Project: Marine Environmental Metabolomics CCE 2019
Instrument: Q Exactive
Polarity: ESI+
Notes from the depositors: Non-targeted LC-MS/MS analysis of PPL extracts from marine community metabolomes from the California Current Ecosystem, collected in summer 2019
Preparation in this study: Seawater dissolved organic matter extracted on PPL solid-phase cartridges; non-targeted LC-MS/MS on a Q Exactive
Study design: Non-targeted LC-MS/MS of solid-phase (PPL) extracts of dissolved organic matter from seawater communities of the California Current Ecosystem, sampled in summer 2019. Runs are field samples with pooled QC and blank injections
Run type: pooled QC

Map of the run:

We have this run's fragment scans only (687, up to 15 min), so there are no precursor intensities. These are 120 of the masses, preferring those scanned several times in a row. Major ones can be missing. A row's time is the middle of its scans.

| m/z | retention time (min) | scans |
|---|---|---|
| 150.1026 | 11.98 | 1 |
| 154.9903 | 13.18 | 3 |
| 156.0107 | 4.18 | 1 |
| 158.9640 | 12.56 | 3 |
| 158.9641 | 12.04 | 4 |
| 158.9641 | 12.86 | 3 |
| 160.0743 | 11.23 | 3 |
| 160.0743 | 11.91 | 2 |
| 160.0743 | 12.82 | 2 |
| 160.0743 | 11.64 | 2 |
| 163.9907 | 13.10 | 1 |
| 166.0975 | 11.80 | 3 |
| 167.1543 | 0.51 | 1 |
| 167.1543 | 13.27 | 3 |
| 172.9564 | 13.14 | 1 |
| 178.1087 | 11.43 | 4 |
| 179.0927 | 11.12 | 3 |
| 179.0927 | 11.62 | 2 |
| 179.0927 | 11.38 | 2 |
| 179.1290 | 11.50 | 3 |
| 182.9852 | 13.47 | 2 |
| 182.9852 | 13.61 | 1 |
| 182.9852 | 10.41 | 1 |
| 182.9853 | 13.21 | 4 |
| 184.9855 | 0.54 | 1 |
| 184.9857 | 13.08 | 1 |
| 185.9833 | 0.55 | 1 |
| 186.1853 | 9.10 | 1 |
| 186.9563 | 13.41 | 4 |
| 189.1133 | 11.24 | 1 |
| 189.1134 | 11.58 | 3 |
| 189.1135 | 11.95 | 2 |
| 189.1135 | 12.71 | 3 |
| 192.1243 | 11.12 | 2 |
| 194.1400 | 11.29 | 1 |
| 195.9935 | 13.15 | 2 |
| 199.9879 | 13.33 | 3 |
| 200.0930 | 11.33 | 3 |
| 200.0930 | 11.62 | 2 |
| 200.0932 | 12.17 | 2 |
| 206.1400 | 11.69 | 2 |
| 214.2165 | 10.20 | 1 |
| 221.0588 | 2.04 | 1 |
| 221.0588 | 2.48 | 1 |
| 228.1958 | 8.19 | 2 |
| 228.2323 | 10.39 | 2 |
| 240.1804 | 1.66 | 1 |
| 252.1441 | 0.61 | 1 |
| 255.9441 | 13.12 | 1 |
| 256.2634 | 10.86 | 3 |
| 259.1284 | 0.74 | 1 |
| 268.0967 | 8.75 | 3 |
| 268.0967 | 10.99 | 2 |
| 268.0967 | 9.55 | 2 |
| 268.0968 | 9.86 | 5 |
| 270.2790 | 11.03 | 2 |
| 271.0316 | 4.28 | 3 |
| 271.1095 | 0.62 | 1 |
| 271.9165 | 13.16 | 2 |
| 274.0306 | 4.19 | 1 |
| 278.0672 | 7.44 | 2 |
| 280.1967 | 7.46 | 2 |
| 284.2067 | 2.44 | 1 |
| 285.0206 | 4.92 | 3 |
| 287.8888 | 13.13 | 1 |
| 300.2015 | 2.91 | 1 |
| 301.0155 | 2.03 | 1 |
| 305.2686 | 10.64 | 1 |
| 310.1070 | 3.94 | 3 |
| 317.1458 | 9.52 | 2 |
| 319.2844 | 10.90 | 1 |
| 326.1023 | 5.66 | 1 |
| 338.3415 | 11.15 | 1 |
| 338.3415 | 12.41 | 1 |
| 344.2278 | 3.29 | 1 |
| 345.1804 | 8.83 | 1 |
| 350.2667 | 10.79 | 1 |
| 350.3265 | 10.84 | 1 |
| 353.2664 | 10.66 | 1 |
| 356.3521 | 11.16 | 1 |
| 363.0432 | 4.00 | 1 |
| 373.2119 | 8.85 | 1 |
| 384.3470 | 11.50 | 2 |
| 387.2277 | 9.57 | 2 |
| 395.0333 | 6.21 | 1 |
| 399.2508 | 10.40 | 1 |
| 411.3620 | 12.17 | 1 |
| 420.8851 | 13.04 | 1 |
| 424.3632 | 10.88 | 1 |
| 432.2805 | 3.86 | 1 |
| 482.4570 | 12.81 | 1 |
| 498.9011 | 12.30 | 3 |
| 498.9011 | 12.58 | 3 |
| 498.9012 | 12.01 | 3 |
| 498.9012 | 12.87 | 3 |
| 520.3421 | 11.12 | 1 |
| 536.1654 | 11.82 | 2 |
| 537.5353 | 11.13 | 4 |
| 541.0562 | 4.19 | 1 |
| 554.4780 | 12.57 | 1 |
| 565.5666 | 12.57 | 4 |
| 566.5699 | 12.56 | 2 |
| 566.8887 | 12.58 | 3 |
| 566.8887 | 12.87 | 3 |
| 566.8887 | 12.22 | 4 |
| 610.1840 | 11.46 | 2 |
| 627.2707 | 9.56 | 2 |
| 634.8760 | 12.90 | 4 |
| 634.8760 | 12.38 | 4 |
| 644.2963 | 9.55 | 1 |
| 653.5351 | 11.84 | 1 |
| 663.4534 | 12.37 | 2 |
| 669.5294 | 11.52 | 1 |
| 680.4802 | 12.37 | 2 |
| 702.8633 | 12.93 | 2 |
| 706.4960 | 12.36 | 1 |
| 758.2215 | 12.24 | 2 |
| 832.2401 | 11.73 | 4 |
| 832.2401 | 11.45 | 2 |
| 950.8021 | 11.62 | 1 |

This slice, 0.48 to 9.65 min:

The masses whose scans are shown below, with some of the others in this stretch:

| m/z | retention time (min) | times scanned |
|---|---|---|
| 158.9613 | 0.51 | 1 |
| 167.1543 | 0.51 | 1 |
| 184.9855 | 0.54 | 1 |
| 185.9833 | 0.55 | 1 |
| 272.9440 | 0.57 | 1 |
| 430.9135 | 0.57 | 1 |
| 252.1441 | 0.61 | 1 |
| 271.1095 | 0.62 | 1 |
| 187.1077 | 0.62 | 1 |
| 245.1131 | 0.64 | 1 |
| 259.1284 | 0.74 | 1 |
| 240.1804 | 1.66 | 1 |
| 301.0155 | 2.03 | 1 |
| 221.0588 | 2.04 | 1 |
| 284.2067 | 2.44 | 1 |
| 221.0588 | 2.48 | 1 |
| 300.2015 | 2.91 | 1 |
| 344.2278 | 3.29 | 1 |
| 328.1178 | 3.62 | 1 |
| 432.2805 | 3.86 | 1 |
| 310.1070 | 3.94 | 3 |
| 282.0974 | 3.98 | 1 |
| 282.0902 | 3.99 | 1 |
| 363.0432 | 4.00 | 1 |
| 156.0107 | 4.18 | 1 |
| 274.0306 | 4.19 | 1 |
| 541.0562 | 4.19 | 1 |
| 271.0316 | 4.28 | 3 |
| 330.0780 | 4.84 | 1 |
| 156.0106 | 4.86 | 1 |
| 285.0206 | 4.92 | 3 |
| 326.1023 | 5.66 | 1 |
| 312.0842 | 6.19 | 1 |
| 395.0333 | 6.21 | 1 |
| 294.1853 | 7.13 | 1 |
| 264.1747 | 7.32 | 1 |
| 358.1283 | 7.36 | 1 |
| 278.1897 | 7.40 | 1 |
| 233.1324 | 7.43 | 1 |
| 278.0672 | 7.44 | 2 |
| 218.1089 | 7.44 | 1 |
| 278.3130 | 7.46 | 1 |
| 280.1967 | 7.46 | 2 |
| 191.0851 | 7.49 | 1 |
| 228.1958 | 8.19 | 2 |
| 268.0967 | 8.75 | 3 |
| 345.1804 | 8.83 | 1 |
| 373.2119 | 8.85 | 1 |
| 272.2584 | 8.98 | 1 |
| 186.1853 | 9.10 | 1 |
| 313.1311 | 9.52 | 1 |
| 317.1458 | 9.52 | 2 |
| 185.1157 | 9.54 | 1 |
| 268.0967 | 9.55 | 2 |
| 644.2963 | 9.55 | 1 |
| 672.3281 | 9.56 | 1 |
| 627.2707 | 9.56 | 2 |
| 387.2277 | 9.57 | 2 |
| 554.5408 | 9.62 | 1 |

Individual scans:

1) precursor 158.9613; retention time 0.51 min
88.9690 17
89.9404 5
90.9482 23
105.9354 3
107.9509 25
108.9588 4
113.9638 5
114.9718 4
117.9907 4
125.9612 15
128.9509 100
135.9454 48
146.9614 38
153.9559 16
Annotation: Likely salt cluster ion.

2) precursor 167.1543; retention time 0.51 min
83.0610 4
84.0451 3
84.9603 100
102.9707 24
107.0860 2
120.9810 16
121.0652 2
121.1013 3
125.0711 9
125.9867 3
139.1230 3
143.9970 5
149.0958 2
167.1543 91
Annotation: Likely inorganic or metal-containing ion. This scan alone may not settle the call.

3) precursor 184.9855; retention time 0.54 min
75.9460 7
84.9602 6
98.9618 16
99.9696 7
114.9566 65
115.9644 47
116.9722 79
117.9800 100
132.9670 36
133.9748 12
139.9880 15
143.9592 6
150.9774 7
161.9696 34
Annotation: Likely inorganic or metal-containing ion.

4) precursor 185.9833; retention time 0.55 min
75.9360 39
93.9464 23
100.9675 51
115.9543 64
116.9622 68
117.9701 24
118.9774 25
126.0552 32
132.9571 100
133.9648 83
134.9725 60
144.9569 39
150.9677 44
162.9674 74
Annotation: Likely inorganic or metal-containing ion.

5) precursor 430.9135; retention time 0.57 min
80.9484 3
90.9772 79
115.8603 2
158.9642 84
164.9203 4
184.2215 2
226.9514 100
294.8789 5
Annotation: Likely salt cluster ion.

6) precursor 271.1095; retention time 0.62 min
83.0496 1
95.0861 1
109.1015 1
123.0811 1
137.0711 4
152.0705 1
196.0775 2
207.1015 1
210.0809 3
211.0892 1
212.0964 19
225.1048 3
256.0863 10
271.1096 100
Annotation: Tentative composition C13H20O4P+. This spectrum alone may not be enough to confirm it.
Peaks: m/z 271.1096 C13H20O4P+ (precursor); m/z 256.0863 C12H17O4P+•; m/z 123.0811 C8H11O+; m/z 109.1015 C8H13+; m/z 95.0861 C7H11+; m/z 83.0496 C5H7O+

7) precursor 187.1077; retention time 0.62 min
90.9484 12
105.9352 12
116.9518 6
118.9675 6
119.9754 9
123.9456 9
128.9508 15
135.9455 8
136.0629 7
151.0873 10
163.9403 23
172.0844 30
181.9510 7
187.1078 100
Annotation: Tentative composition C8H15N2O3+. Another ion of the same compound would help confirm this.

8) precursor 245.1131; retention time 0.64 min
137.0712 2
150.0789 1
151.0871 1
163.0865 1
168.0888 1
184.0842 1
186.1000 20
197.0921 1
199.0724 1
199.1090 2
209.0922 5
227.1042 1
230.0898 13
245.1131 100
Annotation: Likely Palythine, COC1=C(NCC(=O)O)CC(O)(CO)CC1=N (C10H16N2O5, [M+H]+). Likely class: Carboxylic acids and derivatives.
Ranked candidates for C10H16N2O5 [M+H]+: Palythine, COC1=C(NCC(=O)O)CC(O)(CO)CC1=N (0.79); none of these (0.21)
Peaks: m/z 245.1131 C10H17N2O5+ (precursor); m/z 230.0898 C9H14N2O5+•; m/z 227.1042 C10H15N2O4+ (H2O lost); m/z 209.0922 C10H13N2O3+ (2 H2O lost); m/z 199.1090 C9H15N2O3+ (CH2O2 lost); m/z 197.0921 C9H13N2O3+ (CH4O2 lost); m/z 151.0871 C8H11N2O+ (C2H6O4 lost); m/z 137.0712 C7H9N2O+

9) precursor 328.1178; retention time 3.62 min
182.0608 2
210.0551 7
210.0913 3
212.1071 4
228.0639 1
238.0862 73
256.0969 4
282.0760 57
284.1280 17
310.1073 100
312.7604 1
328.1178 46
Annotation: C18H18NO5+; most likely C18H17NO5 as [M+H]+. No structure assigned.
Peaks: m/z 328.1178 C18H18NO5+ (precursor); m/z 282.0760 C16H12NO4+ (C2H6O lost); m/z 256.0969 C15H14NO3+ (C3H4O2 lost); m/z 238.0862 C15H12NO2+ (C3H6O3 lost); m/z 212.1071 C14H14NO+; m/z 210.0551 C13H8NO2+

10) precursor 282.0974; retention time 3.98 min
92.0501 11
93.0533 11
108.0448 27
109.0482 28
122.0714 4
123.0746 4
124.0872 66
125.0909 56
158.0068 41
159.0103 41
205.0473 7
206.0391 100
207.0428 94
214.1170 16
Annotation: By mass alone: 124.0872 C6H10N3+, 108.0448 C6H6NO+, 92.0501 C6H6N+.

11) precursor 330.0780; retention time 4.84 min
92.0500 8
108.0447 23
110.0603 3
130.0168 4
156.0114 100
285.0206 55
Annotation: Precursor loses C2H7N to 285.0206. By mass alone: 108.0447 C6H6NO+, 92.0500 C6H6N+.

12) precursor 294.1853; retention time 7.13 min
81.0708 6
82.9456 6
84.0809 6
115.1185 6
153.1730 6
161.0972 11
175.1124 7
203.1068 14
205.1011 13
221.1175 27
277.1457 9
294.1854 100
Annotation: Tentative composition C20H24NO+.

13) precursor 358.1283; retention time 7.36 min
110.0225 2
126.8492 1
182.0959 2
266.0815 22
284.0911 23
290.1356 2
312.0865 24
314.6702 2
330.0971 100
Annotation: C19H20NO6+; most likely C19H19NO6 as [M+H]+. No structure assigned.

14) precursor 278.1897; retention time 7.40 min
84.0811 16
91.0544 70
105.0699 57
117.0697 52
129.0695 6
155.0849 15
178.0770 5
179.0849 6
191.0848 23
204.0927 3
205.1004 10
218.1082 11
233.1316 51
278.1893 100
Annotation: Precursor loses C2H7N to 233.1316. By mass alone: 105.0699 C8H9+, 91.0544 C7H7+, 84.0811 C5H10N+.

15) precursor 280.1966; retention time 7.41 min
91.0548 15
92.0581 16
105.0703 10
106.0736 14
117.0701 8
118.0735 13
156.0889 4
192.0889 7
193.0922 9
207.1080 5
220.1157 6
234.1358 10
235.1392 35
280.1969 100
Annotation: Precursor loses C2H7N to 235.1392.

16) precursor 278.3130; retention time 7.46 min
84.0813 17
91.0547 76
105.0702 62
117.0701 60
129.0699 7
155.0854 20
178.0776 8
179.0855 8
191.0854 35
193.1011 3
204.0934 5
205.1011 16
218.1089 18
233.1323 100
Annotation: No confident match or formula.

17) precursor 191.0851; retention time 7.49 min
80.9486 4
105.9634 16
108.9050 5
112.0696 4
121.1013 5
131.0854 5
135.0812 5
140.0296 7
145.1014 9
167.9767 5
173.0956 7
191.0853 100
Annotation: Tentative composition C15H11+. May be an in-source fragment.

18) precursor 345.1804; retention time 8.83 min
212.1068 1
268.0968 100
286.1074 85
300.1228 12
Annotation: Tentative composition C19H25N2O4+.
Ranked candidates for C19H21NO4 [M+NH4]+: CCCOC(=O)c1cccc(N2C(=O)C3C4CCC(C4)C3C2=O)c1 (0.12); CC(C)OC(=O)c1cccc(N2C(=O)C3C4CCC(C4)C3C2=O)c1 (0.08); CC(C)OC(=O)c1cc2cc3c4c(c2oc1=O)CCCN4CCC3 (0.04); none of these (0.76)
Peaks: m/z 286.1074 C16H16NO4+ (C3H9N lost); m/z 268.0968 C16H14NO3+

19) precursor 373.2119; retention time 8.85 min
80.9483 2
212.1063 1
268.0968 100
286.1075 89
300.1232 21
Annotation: Tentative formulas, best first: C21H29N2O4+ 0.35.

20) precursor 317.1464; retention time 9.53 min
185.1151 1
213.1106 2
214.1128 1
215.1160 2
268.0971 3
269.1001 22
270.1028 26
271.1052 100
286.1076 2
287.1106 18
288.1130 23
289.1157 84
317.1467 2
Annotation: Precursor loses C2H4 to 289.1157, C2H6O to 271.1052.

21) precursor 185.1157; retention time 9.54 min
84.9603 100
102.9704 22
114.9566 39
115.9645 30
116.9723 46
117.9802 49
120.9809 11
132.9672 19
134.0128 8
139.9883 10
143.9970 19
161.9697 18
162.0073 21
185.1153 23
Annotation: Likely inorganic or metal-containing ion.

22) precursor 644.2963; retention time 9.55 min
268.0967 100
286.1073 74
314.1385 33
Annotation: The ion is C36H42N3O8+. Another ion of the same compound would help confirm this.

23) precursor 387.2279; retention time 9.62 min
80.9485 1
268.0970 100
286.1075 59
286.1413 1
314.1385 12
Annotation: Tentative formulas, best first: C22H31N2O4+ 0.09.

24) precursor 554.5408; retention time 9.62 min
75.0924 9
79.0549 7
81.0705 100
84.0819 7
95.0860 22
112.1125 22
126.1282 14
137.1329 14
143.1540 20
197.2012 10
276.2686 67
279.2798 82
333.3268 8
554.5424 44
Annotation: Tentative composition C37H68N3+.
Peaks: m/z 554.5424 C37H68N3+ (precursor); m/z 333.3268 C22H41N2+; m/z 279.2798 C18H35N2+; m/z 276.2686 C19H34N+; m/z 197.2012 C12H25N2+; m/z 143.1540 C8H19N2+; m/z 137.1329 C10H17+; m/z 126.1282 C8H16N+; m/z 112.1125 C7H14N+; m/z 95.0860 C7H11+; m/z 84.0819 C5H10N+; m/z 81.0705 C6H9+; m/z 79.0549 C6H7+; m/z 75.0924 C3H11N2+

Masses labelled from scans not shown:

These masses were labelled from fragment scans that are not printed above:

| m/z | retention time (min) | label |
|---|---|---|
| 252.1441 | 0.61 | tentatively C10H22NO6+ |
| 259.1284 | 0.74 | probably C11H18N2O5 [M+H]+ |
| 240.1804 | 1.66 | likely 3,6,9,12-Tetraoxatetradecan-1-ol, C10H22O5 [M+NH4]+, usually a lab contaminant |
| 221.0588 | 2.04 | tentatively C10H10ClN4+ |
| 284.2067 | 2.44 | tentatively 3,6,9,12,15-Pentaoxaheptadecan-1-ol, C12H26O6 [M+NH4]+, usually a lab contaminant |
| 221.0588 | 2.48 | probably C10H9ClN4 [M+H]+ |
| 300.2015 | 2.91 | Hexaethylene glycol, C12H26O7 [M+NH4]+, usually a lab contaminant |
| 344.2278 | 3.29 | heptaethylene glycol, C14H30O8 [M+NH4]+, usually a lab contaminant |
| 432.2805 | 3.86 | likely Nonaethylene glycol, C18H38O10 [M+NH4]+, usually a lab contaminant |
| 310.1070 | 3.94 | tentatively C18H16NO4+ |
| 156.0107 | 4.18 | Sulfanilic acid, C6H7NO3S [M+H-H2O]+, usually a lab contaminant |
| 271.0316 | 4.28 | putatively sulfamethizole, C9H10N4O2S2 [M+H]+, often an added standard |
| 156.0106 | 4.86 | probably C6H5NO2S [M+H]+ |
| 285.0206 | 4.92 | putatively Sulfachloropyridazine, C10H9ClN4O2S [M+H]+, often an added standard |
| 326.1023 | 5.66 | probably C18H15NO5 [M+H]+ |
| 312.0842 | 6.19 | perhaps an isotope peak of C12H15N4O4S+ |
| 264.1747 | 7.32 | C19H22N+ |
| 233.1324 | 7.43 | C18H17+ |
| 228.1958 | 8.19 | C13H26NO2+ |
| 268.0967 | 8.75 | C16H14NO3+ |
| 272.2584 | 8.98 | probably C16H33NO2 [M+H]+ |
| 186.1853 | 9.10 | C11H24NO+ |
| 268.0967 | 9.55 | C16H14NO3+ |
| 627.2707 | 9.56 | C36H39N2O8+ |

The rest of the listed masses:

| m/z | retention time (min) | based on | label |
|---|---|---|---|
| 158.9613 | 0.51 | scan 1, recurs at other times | probably a salt cluster ion (perhaps background, or a peak's tail) |
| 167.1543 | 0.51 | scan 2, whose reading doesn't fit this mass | unassigned |
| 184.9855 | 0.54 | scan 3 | probably an inorganic or metal-containing ion |
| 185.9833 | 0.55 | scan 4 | probably an inorganic or metal-containing ion |
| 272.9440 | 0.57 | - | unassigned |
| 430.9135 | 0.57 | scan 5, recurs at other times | probably a salt cluster ion (perhaps background, or a peak's tail) |
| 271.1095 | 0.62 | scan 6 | tentatively C13H20O4P+ |
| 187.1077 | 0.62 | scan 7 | tentatively C8H15N2O3+ |
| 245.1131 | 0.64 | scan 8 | likely Palythine, C10H16N2O5 [M+H]+ |
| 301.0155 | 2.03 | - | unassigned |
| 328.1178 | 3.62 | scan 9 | probably C18H17NO5 [M+H]+ |
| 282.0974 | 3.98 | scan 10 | unassigned |
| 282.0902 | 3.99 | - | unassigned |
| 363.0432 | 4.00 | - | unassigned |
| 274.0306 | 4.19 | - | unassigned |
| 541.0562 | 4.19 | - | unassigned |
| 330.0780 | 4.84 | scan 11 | unassigned |
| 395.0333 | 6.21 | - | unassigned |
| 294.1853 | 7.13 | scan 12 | tentatively C20H24NO+ |
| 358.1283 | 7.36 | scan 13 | probably C19H19NO6 [M+H]+ |
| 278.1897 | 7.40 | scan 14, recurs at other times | unassigned (perhaps background, or a peak's tail) |
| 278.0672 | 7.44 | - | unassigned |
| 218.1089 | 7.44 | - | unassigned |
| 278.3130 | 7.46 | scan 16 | unassigned |
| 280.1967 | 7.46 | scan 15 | unassigned |
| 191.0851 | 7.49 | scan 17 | tentatively C15H11+ |
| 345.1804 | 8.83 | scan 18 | tentatively C19H25N2O4+ |
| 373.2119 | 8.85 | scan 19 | unassigned |
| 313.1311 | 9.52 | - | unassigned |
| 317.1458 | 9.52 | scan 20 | unassigned |
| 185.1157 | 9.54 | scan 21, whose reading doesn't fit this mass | unassigned |
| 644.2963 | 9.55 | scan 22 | probably C36H42N3O8+ |
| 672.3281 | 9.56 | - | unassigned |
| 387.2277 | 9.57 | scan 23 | unassigned |
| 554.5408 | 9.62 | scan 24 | tentatively C37H68N3+ |